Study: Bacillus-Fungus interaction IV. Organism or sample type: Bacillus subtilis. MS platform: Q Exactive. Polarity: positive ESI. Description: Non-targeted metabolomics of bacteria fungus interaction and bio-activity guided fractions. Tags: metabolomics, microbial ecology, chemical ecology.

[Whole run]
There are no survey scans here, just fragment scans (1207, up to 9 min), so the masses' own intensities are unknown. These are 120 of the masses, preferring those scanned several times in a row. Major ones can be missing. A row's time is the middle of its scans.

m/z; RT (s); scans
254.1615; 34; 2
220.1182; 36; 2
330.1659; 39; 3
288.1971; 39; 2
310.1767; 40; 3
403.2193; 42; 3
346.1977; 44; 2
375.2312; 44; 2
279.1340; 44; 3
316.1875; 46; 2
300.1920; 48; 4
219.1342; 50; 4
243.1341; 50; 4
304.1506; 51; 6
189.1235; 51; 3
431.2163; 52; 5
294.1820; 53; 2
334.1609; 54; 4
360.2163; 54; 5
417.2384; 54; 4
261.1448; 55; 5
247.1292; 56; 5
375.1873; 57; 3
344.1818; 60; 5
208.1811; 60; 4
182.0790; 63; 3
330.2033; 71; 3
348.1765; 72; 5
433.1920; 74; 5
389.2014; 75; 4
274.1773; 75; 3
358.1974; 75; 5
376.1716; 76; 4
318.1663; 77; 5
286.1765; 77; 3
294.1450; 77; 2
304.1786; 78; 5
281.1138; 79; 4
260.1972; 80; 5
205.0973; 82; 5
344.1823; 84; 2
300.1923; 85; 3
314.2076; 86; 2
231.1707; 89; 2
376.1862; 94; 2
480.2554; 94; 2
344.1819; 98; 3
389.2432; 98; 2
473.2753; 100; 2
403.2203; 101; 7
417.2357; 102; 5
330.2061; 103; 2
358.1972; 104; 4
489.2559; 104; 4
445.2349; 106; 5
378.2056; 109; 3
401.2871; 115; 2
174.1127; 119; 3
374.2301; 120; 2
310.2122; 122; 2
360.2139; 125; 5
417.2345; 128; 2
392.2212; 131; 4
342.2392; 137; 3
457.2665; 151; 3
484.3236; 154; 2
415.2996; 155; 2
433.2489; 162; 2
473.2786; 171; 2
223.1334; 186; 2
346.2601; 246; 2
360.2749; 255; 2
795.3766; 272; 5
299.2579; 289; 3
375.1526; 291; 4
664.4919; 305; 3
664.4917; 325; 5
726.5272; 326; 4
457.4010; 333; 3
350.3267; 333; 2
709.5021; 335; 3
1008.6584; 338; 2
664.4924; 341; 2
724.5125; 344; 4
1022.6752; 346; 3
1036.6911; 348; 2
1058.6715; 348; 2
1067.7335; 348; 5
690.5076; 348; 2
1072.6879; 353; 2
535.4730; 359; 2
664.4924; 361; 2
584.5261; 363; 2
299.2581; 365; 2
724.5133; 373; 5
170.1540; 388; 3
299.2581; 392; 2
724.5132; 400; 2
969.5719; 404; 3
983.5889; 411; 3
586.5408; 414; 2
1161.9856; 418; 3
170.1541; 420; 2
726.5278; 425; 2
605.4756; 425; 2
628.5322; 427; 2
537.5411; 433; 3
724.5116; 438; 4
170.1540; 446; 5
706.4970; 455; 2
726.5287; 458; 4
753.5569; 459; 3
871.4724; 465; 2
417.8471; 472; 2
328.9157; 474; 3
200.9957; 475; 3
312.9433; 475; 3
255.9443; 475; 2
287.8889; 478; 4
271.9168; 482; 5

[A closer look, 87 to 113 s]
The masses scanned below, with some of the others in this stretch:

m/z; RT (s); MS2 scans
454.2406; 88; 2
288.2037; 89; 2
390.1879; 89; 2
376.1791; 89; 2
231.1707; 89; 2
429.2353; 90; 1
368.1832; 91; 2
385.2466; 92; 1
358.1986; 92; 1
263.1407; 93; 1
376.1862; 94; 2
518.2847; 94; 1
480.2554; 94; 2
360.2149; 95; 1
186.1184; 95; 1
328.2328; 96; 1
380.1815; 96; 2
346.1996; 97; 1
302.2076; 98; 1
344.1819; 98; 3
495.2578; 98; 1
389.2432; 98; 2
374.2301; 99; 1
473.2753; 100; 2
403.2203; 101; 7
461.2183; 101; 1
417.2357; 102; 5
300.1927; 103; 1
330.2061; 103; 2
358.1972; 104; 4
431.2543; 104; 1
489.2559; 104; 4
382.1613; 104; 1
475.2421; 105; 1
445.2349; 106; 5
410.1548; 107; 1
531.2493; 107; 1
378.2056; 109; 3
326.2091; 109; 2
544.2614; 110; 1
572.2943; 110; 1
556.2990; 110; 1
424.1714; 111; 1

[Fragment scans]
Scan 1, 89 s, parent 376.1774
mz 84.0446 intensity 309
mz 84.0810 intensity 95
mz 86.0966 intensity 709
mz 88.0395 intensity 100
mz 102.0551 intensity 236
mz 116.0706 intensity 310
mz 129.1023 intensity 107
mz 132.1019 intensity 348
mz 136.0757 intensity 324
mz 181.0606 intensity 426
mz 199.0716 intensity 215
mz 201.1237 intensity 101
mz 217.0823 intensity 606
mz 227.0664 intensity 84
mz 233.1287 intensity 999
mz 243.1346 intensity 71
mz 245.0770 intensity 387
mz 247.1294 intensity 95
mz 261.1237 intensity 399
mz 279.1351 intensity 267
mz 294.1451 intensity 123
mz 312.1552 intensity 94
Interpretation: Small ions: 136.0757 C8H10NO+, 132.1019 C6H14NO2+, 129.1023 C6H13N2O+, 116.0706 C5H10NO2+, 102.0551 C4H8NO2+, 88.0395 C3H6NO2+, 86.0966 C5H12N+, 84.0810 C5H10N+, 84.0446 C4H6NO+. Possible markers: 136.0757 (tyrosine immonium), 86.0966 (leucine or isoleucine immonium), 84.0446 (glutamate or glutamine fragment). Formula: undetermined. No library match.

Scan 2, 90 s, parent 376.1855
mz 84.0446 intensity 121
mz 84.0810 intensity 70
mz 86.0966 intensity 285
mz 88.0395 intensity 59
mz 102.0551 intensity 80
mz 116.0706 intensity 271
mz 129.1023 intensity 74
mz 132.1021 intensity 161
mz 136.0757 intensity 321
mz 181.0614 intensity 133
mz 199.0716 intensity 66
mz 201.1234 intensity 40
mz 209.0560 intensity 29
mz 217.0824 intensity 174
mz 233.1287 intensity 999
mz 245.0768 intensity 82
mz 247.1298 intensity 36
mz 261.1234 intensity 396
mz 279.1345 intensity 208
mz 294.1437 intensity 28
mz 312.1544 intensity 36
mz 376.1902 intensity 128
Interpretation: Tentatively Pro-Tyr-Pro, O=C(NC(Cc1ccc(O)cc1)C(=O)N1CCCC1C(=O)O)C1CCCN1 or a related isomer (C19H25N3O5, [M+H]+).
Peak formulas, by exact mass:
  376.1902 = precursor
  279.1345 = C14H19N2O4+ (loss of C5H7NO)
  261.1234 = C14H17N2O3+
  233.1287 = C13H17N2O2+
  217.0824 = C8H13N2O5+
  201.1234 = C9H17N2O3+
  199.0716 = C8H11N2O4+
  181.0614 = C8H9N2O3+
  136.0757 = C8H10NO+
  132.1021 = C6H14NO2+
  129.1023 = C6H13N2O+
  116.0706 = C5H10NO2+
  102.0551 = C4H8NO2+
  88.0395 = C3H6NO2+
  86.0966 = C5H12N+
  84.0810 = C5H10N+
  84.0446 = C4H6NO+

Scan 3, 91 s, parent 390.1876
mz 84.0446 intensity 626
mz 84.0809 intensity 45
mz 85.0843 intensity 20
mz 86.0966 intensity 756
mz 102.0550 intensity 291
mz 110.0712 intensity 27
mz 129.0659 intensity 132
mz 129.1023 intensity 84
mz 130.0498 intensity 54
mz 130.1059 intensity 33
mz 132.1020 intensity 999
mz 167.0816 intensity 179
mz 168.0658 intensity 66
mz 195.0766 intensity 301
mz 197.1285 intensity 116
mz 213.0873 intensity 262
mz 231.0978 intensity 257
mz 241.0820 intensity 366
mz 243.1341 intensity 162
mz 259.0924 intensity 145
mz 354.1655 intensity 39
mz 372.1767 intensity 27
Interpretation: Tentatively Glu-Glu-Leu, CC(C)CC(NC(=O)C(CCC(=O)O)NC(=O)C(N)CCC(=O)O)C(=O)O or a related isomer (C16H27N3O8, [M+H]+). Class: Polypeptides.
Peak formulas, by exact mass:
  259.0924 = C10H15N2O6+
  243.1341 = C11H19N2O4+
  241.0820 = C10H13N2O5+
  231.0978 = C9H15N2O5+
  213.0873 = C9H13N2O4+
  197.1285 = C10H17N2O2+
  195.0766 = C9H11N2O3+
  168.0658 = C8H10NO3+
  167.0816 = C8H11N2O2+
  132.1020 = C6H14NO2+
  130.0498 = C5H8NO3+
  129.1023 = C6H13N2O+
  129.0659 = C5H9N2O2+
  102.0550 = C4H8NO2+
  86.0966 = C5H12N+
  84.0809 = C5H10N+
  84.0446 = C4H6NO+
Structure candidates for C16H27N3O8 [M+H]+, most likely first:
  Glu-Glu-Leu, CC(C)CC(NC(=O)C(CCC(=O)O)NC(=O)C(N)CCC(=O)O)C(=O)O: 0.34
  Glu-Glu-Ile, CCC(C)C(NC(=O)C(CCC(=O)O)NC(=O)C(N)CCC(=O)O)C(=O)O: 0.10
  something else: 0.56

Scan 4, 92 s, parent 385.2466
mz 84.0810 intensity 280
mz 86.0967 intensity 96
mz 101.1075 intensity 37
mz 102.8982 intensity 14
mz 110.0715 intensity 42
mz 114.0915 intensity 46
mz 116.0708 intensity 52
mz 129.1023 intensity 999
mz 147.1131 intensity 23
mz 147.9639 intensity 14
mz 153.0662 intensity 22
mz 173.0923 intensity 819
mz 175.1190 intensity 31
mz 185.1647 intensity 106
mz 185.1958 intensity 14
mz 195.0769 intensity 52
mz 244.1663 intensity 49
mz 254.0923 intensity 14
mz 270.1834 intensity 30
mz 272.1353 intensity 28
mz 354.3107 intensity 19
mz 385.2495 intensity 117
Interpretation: Ion formula probably C18H33N4O5+. A better scan would help confirm this.
Peak formulas, by exact mass:
  385.2495 = precursor
  244.1663 = C11H22N3O3+
  195.0769 = C9H11N2O3+
  185.1647 = C10H21N2O+
  173.0923 = C7H13N2O3+
  129.1023 = C6H13N2O+
  116.0708 = C5H10NO2+
  114.0915 = C6H12NO+
  110.0715 = C5H8N3+
  86.0967 = C5H12N+
  84.0810 = C5H10N+
Structure candidates for C18H32N4O5 [M+H]+, most likely first:
  CC(C)CC(NC(=O)C(N)C(C)C)C(=O)N1CCCC1C(=O)NCC(=O)O: 0.17
  CCC(C)C(NC(=O)C(N)C(C)C)C(=O)N1CCCC1C(=O)NCC(=O)O (in silico): 0.05
  something else: 0.78

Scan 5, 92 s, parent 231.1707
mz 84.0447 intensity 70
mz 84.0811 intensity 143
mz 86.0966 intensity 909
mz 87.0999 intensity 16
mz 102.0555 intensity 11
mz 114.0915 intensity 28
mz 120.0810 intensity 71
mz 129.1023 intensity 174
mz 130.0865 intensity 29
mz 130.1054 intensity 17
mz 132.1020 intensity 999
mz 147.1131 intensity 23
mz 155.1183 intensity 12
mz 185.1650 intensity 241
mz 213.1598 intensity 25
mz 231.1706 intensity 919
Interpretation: Ion C11H23N2O3+, likely [M+H]+ of C11H22N2O3; structure open. Class: Carboxylic acids and derivatives.
Peak formulas, by exact mass:
  231.1706 = precursor
  185.1650 = C10H21N2O+ (loss of CH2O2)
  132.1020 = C6H14NO2+ (loss of C5H9NO)
  129.1023 = C6H13N2O+
  120.0810 = C8H10N+
  86.0966 = C5H12N+
  84.0811 = C5H10N+
  84.0447 = C4H6NO+
Structure candidates for C11H22N2O3 [M+H]+, most likely first:
  Valylleucine, CC(C)CC(NC(=O)C(N)C(C)C)C(=O)O: 0.25
  ValylIsoleucine, CCC(C)C(NC(=O)C(N)C(C)C)C(=O)O: 0.11
  Leucylvaline, CC(C)CC(N)C(=O)NC(C(=O)O)C(C)C: 0.04
  something else: 0.60

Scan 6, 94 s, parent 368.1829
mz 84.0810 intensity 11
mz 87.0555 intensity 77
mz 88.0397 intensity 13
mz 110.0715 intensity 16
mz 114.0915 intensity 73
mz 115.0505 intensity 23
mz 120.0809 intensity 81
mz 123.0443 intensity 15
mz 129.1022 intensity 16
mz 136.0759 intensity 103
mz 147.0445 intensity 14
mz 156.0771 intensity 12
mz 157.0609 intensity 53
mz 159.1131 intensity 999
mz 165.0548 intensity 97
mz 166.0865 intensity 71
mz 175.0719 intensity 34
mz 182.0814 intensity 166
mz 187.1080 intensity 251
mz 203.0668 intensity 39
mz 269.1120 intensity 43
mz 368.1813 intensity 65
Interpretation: Tentatively Ser-Val-Tyr, CC(C)C(NC(=O)C(N)CO)C(=O)NC(Cc1ccc(O)cc1)C(=O)O or a related isomer (C17H25N3O6, [M+H]+).
Peak formulas, by exact mass:
  368.1813 = precursor
  187.1080 = C8H15N2O3+
  182.0814 = C9H12NO3+
  166.0865 = C9H12NO2+
  165.0548 = C9H9O3+
  159.1131 = C7H15N2O2+
  157.0609 = C6H9N2O3+
  136.0759 = C8H10NO+
  120.0809 = C8H10N+
  114.0915 = C6H12NO+
  87.0555 = C3H7N2O+
Structure candidates for C17H25N3O6 [M+H]+, most likely first:
  Ser-Val-Tyr, CC(C)C(NC(=O)C(N)CO)C(=O)NC(Cc1ccc(O)cc1)C(=O)O: 0.32
  Val-Ser-Tyr, CC(C)C(N)C(=O)NC(CO)C(=O)NC(Cc1ccc(O)cc1)C(=O)O: 0.09
  something else: 0.59

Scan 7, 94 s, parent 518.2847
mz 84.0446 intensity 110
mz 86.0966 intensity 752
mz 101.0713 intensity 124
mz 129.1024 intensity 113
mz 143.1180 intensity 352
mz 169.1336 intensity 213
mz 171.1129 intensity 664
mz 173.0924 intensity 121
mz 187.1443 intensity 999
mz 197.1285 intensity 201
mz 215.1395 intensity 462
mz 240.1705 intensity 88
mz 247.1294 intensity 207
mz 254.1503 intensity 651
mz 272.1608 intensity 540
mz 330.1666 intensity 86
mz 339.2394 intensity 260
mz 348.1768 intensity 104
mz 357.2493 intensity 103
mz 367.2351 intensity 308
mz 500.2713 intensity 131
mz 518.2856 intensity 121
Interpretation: Small ions: 173.0924 C7H13N2O3+, 171.1129 C8H15N2O2+, 169.1336 C9H17N2O+, 143.1180 C7H15N2O+, 129.1024 C6H13N2O+, 101.0713 C4H9N2O+, 86.0966 C5H12N+, 84.0446 C4H6NO+. Possible markers: 86.0966 (leucine or isoleucine immonium). Candidate ion formulas, none certain: C27H40N3O7+ 0.14. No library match.

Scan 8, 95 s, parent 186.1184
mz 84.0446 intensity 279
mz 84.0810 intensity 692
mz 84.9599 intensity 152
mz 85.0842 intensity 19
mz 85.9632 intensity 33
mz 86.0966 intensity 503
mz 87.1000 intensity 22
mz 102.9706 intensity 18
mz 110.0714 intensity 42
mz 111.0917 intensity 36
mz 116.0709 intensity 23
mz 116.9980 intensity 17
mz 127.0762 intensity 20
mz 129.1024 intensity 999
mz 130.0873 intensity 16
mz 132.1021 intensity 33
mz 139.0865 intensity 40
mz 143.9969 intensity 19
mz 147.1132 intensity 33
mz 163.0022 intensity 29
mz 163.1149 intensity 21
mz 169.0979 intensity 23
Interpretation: Formula: undetermined. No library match.

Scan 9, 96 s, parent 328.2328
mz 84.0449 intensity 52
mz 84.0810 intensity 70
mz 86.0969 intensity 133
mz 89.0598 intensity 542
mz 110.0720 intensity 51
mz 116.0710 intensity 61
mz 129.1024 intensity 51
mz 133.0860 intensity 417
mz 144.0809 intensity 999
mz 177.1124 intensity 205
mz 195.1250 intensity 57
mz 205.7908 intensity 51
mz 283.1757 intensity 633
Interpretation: Ion formula probably C14H34NO7+. Class: Organooxygen compounds. A better scan would help confirm this.
Peak formulas, by exact mass:
  283.1757 = C12H27O7+ (loss of C2H7N)
  177.1124 = C8H17O4+
  133.0860 = C6H13O3+
  89.0598 = C4H9O2+

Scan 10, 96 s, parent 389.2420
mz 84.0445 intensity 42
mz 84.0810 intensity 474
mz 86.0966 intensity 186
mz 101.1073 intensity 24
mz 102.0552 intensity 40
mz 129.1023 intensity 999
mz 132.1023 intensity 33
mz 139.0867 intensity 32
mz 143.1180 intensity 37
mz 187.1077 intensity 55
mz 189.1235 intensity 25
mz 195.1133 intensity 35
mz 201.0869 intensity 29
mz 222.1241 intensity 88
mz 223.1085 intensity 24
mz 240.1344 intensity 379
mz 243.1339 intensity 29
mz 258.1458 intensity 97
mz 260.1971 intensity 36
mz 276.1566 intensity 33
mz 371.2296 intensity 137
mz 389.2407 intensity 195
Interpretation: Tentatively Glu-Lys-Leu, CC(C)CC(NC(=O)C(CCCCN)NC(=O)C(N)CCC(=O)O)C(=O)O or a related isomer (C17H32N4O6, [M+H]+). Class: Polypeptides.
Peak formulas, by exact mass:
  389.2407 = precursor
  371.2296 = C17H31N4O5+ (loss of H2O)
  258.1458 = C11H20N3O4+
  240.1344 = C11H18N3O3+
  187.1077 = C8H15N2O3+
  129.1023 = C6H13N2O+
  86.0966 = C5H12N+
  84.0810 = C5H10N+
  84.0445 = C4H6NO+
Structure candidates for C17H32N4O6 [M+H]+, most likely first:
  Glu-Lys-Leu, CC(C)CC(NC(=O)C(CCCCN)NC(=O)C(N)CCC(=O)O)C(=O)O: 0.16
  Glu-Lys-Ile, CCC(C)C(NC(=O)C(CCCCN)NC(=O)C(N)CCC(=O)O)C(=O)O: 0.05
  something else: 0.79

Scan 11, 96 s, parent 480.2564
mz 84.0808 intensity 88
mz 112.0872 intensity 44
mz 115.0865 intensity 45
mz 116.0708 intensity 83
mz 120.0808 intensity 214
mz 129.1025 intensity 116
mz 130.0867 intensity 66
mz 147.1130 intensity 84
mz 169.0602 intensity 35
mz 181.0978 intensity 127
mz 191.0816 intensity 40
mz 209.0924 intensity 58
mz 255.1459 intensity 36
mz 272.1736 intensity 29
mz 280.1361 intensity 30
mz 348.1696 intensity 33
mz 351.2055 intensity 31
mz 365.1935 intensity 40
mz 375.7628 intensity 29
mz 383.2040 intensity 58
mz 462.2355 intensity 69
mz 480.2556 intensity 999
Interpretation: Small ions: 147.1130 C6H15N2O2+, 130.0867 C6H12NO2+, 129.1025 C6H13N2O+, 120.0808 C8H10N+, 116.0708 C5H10NO2+, 115.0865 C5H11N2O+, 112.0872 C5H10N3+, 84.0808 C5H10N+. Possible markers: 120.0808 (phenylalanine immonium), 84.0808 (lysine or pipecolate immonium). Formula: undetermined. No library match.

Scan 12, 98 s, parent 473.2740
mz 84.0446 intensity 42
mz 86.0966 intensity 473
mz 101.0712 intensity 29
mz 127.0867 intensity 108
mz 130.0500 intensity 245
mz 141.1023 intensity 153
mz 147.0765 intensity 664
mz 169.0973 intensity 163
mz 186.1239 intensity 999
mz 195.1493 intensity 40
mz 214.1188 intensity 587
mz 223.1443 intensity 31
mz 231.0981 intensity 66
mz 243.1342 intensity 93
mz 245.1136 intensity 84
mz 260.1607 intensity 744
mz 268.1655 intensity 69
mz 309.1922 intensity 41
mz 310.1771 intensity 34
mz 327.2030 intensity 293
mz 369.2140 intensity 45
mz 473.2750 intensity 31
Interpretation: Ion formula probably C20H37N6O7+. Another ion of the same compound would help confirm this.
Peak formulas, by exact mass:
  473.2750 = precursor
  369.2140 = C17H29N4O5+
  327.2030 = C15H27N4O4+
  268.1655 = C13H22N3O3+
  260.1607 = C11H22N3O4+
  245.1136 = C10H17N2O5+
  243.1342 = C11H19N2O4+
  231.0981 = C9H15N2O5+
  214.1188 = C9H16N3O3+
  195.1493 = C11H19N2O+
  186.1239 = C8H16N3O2+
  169.0973 = C8H13N2O2+
  147.0765 = C5H11N2O3+
  141.1023 = C7H13N2O+
  130.0500 = C5H8NO3+
  127.0867 = C6H11N2O+
  86.0966 = C5H12N+
  84.0446 = C4H6NO+

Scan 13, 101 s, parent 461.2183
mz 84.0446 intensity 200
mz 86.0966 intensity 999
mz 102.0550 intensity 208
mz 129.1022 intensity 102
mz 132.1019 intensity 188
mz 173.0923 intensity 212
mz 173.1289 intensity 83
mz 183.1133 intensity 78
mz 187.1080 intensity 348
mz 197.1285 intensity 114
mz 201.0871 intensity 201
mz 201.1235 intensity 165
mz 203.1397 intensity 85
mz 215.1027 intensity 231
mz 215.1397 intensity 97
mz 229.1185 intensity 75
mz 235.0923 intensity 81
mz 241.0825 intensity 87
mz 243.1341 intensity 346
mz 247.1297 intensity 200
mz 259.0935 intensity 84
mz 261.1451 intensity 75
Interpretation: Small ions: 173.1289 C8H17N2O2+, 173.0923 C7H13N2O3+, 132.1019 C6H14NO2+, 129.1022 C6H13N2O+, 102.0550 C4H8NO2+, 86.0966 C5H12N+, 84.0446 C4H6NO+. Possible markers: 86.0966 (leucine or isoleucine immonium), 84.0446 (glutamate or glutamine fragment). Candidate ion formulas, none certain: C18H33N6O6S+ 0.32. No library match.

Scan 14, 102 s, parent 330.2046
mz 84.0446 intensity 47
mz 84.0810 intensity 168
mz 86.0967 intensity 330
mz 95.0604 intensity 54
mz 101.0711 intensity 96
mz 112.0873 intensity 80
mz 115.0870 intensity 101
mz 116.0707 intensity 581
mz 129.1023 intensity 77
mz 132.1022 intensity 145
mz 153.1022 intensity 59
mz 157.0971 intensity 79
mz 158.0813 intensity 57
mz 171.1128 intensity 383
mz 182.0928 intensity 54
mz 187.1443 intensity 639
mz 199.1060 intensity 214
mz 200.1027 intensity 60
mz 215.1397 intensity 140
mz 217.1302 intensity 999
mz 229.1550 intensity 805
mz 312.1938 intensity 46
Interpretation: Small ions: 158.0813 C7H12NO3+, 153.1022 C8H13N2O+, 132.1022 C6H14NO2+, 129.1023 C6H13N2O+, 116.0707 C5H10NO2+, 115.0870 C5H11N2O+, 112.0873 C5H10N3+, 101.0711 C4H9N2O+, 95.0604 C5H7N2+, 86.0967 C5H12N+, 84.0810 C5H10N+. Possible markers: 86.0967 (leucine or isoleucine immonium), 84.0810 (lysine or pipecolate immonium). Formula: undetermined. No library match.

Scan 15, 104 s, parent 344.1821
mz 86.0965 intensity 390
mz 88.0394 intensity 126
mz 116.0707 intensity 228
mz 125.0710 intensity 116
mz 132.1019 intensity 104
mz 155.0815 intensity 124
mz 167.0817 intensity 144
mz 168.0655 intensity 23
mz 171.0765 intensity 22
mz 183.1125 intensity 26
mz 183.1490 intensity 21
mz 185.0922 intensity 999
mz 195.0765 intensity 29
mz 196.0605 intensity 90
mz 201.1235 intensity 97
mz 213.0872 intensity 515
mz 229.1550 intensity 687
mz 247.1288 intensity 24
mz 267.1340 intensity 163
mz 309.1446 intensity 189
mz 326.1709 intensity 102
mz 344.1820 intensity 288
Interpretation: Tentatively Asp-Pro-Ile, CCC(C)C(NC(=O)C1CCCN1C(=O)C(N)CC(=O)O)C(=O)O or a related isomer (C15H25N3O6, [M+H]+).
Peak formulas, by exact mass:
  344.1820 = precursor
  326.1709 = C15H24N3O5+ (loss of H2O)
  309.1446 = C15H21N2O5+ (loss of H2O + NH3)
  267.1340 = C13H19N2O4+ (loss of C2H7NO2)
  229.1550 = C11H21N2O3+
  213.0872 = C9H13N2O4+
  201.1235 = C9H17N2O3+
  196.0605 = C9H10NO4+
  185.0922 = C8H13N2O3+
  167.0817 = C8H11N2O2+
  155.0815 = C7H11N2O2+
  132.1019 = C6H14NO2+
  125.0710 = C6H9N2O+
  116.0707 = C5H10NO2+
  88.0394 = C3H6NO2+
  86.0965 = C5H12N+
Structure candidates for C15H25N3O6 [M+H]+, most likely first:
  Asp-Pro-Ile, CCC(C)C(NC(=O)C1CCCN1C(=O)C(N)CC(=O)O)C(=O)O: 0.34
  Asp-Pro-Leu, CC(C)CC(NC(=O)C1CCCN1C(=O)C(N)CC(=O)O)C(=O)O: 0.16
  something else: 0.50

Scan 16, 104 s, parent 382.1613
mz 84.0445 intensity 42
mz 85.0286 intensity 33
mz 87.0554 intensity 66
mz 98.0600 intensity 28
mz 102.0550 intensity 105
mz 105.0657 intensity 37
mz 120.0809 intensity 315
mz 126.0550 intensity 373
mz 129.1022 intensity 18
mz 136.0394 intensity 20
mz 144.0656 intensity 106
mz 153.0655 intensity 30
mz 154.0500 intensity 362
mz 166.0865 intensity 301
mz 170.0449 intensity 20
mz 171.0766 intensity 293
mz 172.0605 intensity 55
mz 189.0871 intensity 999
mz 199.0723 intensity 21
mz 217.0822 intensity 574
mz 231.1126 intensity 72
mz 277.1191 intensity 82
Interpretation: Likely Ser-Glu-Phe, NC(CO)C(=O)NC(CCC(=O)O)C(=O)NC(Cc1ccccc1)C(=O)O or a close isomer (C17H23N3O7, [M+H]+).
Peak formulas, by exact mass:
  277.1191 = C14H17N2O4+
  231.1126 = C13H15N2O2+
  217.0822 = C8H13N2O5+
  189.0871 = C7H13N2O4+
  172.0605 = C7H10NO4+
  171.0766 = C7H11N2O3+
  166.0865 = C9H12NO2+
  154.0500 = C7H8NO3+
  144.0656 = C6H10NO3+
  126.0550 = C6H8NO2+
  120.0809 = C8H10N+
  102.0550 = C4H8NO2+
  87.0554 = C3H7N2O+
  84.0445 = C4H6NO+

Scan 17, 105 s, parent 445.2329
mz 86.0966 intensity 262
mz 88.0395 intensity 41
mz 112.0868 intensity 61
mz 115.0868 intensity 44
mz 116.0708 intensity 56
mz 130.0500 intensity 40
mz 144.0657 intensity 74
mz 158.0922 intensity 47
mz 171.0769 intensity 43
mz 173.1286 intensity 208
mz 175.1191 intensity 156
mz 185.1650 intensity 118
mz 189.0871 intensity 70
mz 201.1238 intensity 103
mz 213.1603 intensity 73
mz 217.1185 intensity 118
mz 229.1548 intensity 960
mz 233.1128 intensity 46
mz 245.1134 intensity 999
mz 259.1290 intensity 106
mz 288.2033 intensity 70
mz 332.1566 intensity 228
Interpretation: Small ions: 173.1286 C8H17N2O2+, 144.0657 C6H10NO3+, 116.0708 C5H10NO2+, 112.0868 C5H10N3+, 86.0966 C5H12N+. Possible markers: 86.0966 (leucine or isoleucine immonium). Formula: undetermined. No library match.

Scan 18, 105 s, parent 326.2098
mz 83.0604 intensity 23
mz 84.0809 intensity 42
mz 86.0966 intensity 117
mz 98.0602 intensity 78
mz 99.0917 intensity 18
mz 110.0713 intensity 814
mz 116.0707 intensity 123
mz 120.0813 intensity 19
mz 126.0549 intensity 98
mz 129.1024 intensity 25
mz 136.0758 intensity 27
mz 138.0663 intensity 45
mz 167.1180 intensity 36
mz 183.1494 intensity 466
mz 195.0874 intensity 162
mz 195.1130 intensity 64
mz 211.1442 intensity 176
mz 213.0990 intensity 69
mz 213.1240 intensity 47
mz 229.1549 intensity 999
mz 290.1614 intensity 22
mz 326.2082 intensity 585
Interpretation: Small ions: 126.0549 C6H8NO2+, 116.0707 C5H10NO2+, 110.0713 C5H8N3+, 98.0602 C5H8NO+, 86.0966 C5H12N+. Possible markers: 110.0713 (histidine immonium). Formula: undetermined. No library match.

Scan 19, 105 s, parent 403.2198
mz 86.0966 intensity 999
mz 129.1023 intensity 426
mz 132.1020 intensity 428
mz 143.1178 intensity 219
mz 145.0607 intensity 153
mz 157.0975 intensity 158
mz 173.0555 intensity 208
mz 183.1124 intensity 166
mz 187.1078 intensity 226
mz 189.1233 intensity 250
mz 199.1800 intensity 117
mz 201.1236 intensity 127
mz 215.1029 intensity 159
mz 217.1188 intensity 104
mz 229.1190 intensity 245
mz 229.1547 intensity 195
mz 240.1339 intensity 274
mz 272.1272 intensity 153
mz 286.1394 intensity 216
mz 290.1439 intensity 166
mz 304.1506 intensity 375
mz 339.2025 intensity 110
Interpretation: Ion C17H31N4O7+, likely [M+H]+ of C17H30N4O7; structure open. Class: Polypeptides.
Peak formulas, by exact mass:
  339.2025 = C16H27N4O4+ (loss of CH2O2 + H2O)
  304.1506 = C12H22N3O6+ (loss of C5H9NO)
  286.1394 = C12H20N3O5+
  272.1272 = C14H16N4O2+•
  240.1339 = C11H18N3O3+
  229.1547 = C11H21N2O3+
  229.1190 = C10H17N2O4+
  217.1188 = C9H17N2O4+
  215.1029 = C9H15N2O4+
  201.1236 = C9H17N2O3+
  199.1800 = C11H23N2O+
  189.1233 = C8H17N2O3+
  187.1078 = C8H15N2O3+
  183.1124 = C9H15N2O2+
  173.0555 = C6H9N2O4+
  157.0975 = C7H13N2O2+
  145.0607 = C5H9N2O3+
  143.1178 = C7H15N2O+
  132.1020 = C6H14NO2+
  129.1023 = C6H13N2O+
  86.0966 = C5H12N+

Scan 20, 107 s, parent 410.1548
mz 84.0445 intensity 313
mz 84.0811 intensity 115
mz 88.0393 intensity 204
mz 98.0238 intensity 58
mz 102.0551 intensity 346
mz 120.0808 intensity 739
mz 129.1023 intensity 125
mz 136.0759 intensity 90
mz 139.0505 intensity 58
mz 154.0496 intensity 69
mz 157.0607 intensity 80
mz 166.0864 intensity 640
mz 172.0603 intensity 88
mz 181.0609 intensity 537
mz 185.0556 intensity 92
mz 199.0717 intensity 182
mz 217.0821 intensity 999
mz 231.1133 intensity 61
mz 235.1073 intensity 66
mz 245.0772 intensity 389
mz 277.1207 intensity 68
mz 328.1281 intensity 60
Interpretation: Tentatively Asp-Glu-Phe, NC(CC(=O)O)C(=O)NC(CCC(=O)O)C(=O)NC(Cc1ccccc1)C(=O)O or a related isomer (C18H23N3O8, [M+H]+). Class: Polypeptides.
Peak formulas, by exact mass:
  245.0772 = C9H13N2O6+
  235.1073 = C12H15N2O3+
  231.1133 = C13H15N2O2+
  217.0821 = C8H13N2O5+
  199.0717 = C8H11N2O4+
  185.0556 = C7H9N2O4+
  181.0609 = C8H9N2O3+
  172.0603 = C7H10NO4+
  166.0864 = C9H12NO2+
  157.0607 = C6H9N2O3+
  154.0496 = C7H8NO3+
  139.0505 = C6H7N2O2+
  136.0759 = C8H10NO+
  129.1023 = C6H13N2O+
  120.0808 = C8H10N+
  102.0551 = C4H8NO2+
  98.0238 = C4H4NO2+
  88.0393 = C3H6NO2+
  84.0811 = C5H10N+
  84.0445 = C4H6NO+

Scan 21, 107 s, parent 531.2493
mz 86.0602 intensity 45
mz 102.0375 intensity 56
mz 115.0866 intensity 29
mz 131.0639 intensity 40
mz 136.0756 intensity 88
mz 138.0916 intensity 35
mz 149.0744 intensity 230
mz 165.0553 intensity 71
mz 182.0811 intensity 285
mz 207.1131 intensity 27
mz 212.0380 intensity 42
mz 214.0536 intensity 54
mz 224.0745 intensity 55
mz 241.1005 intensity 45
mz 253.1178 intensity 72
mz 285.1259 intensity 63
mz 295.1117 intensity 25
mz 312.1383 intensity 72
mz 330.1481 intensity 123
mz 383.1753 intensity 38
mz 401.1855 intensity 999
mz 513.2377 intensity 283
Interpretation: Ion C23H39N4O8S+, likely [M+H]+ of C23H38N4O8S; structure open.
Peak formulas, by exact mass:
  513.2377 = C23H37N4O7S+ (loss of H2O)
  401.1855 = C17H29N4O5S+
  330.1481 = C14H24N3O4S+
  312.1383 = C14H22N3O3S+
  253.1178 = C12H17N2O4+
  224.0745 = C11H14NO2S+
  214.0536 = C9H12NO3S+
  212.0380 = C9H10NO3S+
  182.0811 = C9H12NO3+
  165.0553 = C9H9O3+
  149.0744 = C5H13N2OS+
  136.0756 = C8H10NO+
  131.0639 = C5H11N2S+
  102.0375 = C4H8NS+
  86.0602 = C4H8NO+

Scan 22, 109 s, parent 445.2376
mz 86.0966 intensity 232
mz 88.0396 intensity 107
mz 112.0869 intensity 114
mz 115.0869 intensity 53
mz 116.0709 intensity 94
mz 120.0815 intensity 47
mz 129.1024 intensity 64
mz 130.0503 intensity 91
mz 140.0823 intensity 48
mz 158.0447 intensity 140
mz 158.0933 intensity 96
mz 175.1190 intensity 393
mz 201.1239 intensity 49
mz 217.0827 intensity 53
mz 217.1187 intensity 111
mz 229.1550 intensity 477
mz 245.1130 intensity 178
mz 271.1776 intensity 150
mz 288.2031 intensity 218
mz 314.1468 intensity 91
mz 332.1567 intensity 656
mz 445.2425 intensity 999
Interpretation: Small ions: 140.0823 C6H10N3O+, 130.0503 C5H8NO3+, 129.1024 C6H13N2O+, 120.0815 C8H10N+, 116.0709 C5H10NO2+, 115.0869 C5H11N2O+, 112.0869 C5H10N3+, 88.0396 C3H6NO2+, 86.0966 C5H12N+. Possible markers: 86.0966 (leucine or isoleucine immonium). Formula: undetermined. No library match.

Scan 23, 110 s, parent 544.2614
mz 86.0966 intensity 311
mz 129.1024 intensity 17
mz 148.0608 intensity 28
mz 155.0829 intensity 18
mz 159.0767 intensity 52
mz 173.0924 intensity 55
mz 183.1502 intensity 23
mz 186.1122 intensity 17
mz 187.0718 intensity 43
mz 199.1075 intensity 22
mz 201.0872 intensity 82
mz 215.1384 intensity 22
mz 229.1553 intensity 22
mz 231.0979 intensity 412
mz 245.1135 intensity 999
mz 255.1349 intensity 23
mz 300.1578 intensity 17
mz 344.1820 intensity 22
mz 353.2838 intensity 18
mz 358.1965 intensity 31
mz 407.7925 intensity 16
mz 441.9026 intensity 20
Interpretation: Ion C23H38N5O10+, likely [M+H]+ of C23H37N5O10; structure open.
Peak formulas, by exact mass:
  245.1135 = C10H17N2O5+
  231.0979 = C9H15N2O5+
  201.0872 = C8H13N2O4+
  187.0718 = C7H11N2O4+
  173.0924 = C7H13N2O3+
  159.0767 = C6H11N2O3+
  86.0966 = C5H12N+

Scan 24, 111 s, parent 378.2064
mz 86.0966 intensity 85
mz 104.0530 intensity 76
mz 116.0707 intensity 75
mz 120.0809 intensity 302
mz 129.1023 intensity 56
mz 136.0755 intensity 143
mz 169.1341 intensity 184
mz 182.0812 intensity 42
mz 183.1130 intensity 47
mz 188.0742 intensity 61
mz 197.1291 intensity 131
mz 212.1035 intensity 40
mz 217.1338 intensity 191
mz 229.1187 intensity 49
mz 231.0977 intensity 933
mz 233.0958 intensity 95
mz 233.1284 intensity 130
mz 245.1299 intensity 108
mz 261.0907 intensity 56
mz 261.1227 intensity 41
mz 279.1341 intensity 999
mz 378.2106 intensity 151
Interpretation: Small ions: 169.1341 C9H17N2O+, 136.0755 C8H10NO+, 129.1023 C6H13N2O+, 120.0809 C8H10N+, 116.0707 C5H10NO2+, 86.0966 C5H12N+. Possible markers: 120.0809 (phenylalanine immonium). Candidate ion formulas, none certain: C16H32N3O5S+ 0.13. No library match.

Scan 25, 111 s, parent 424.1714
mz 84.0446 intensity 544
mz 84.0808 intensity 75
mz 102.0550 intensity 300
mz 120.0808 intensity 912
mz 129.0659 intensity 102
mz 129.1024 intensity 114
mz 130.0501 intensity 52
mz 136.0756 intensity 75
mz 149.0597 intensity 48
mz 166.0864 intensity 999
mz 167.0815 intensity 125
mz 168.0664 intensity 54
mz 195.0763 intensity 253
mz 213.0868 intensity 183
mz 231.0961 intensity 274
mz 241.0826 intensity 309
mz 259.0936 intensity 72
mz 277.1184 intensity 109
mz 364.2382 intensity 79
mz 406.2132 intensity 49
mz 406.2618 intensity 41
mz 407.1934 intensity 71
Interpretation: Tentatively Glu-Glu-Phe, NC(CCC(=O)O)C(=O)NC(CCC(=O)O)C(=O)NC(Cc1ccccc1)C(=O)O or a related isomer (C19H25N3O8, [M+H]+). Class: Polypeptides.
Peak formulas, by exact mass:
  277.1184 = C14H17N2O4+
  259.0936 = C10H15N2O6+
  241.0826 = C10H13N2O5+
  213.0868 = C9H13N2O4+
  195.0763 = C9H11N2O3+
  168.0664 = C8H10NO3+
  167.0815 = C8H11N2O2+
  166.0864 = C9H12NO2+
  149.0597 = C9H9O2+
  136.0756 = C8H10NO+
  130.0501 = C5H8NO3+
  129.1024 = C6H13N2O+
  129.0659 = C5H9N2O2+
  120.0808 = C8H10N+
  102.0550 = C4H8NO2+
  84.0808 = C5H10N+
  84.0446 = C4H6NO+

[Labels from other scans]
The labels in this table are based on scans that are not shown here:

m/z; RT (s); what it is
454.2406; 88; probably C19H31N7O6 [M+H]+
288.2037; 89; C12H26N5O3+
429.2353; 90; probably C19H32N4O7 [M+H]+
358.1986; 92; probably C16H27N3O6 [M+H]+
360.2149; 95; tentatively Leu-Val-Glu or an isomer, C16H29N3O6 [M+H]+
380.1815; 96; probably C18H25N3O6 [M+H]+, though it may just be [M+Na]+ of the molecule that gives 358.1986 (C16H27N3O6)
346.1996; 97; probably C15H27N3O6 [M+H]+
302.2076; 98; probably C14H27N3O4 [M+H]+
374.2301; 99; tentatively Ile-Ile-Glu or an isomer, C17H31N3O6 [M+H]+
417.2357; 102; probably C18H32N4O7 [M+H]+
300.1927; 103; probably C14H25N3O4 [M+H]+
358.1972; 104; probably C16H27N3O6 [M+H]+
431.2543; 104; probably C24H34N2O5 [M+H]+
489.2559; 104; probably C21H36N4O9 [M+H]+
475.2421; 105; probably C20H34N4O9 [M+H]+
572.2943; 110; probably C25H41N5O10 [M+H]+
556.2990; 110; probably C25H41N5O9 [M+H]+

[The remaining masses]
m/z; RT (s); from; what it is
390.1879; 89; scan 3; tentatively Glu-Glu-Leu or an isomer, C16H27N3O8 [M+H]+
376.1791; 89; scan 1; unknown
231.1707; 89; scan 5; probably C11H22N2O3 [M+H]+
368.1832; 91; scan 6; tentatively Ser-Val-Tyr or an isomer, C17H25N3O6 [M+H]+
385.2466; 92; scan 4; tentatively C18H33N4O5+
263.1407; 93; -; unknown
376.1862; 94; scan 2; tentatively Pro-Tyr-Pro or an isomer, C19H25N3O5 [M+H]+
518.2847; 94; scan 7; unknown
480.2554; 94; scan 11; unknown
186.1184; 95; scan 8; unknown
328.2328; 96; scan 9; tentatively C14H34NO7+
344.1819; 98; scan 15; tentatively Asp-Pro-Ile or an isomer, C15H25N3O6 [M+H]+
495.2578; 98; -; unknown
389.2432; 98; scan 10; tentatively Glu-Lys-Leu or an isomer, C17H32N4O6 [M+H]+
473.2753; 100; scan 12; tentatively C20H37N6O7+
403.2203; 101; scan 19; probably C17H30N4O7 [M+H]+
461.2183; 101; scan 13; unknown
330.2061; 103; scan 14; unknown
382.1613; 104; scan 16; likely Ser-Glu-Phe or an isomer, C17H23N3O7 [M+H]+
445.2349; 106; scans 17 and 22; unknown
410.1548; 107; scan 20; tentatively Asp-Glu-Phe or an isomer, C18H23N3O8 [M+H]+
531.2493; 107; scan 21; probably C23H38N4O8S [M+H]+
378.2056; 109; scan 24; unknown
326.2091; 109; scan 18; unknown
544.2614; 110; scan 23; probably C23H37N5O10 [M+H]+
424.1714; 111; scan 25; tentatively Glu-Glu-Phe or an isomer, C19H25N3O8 [M+H]+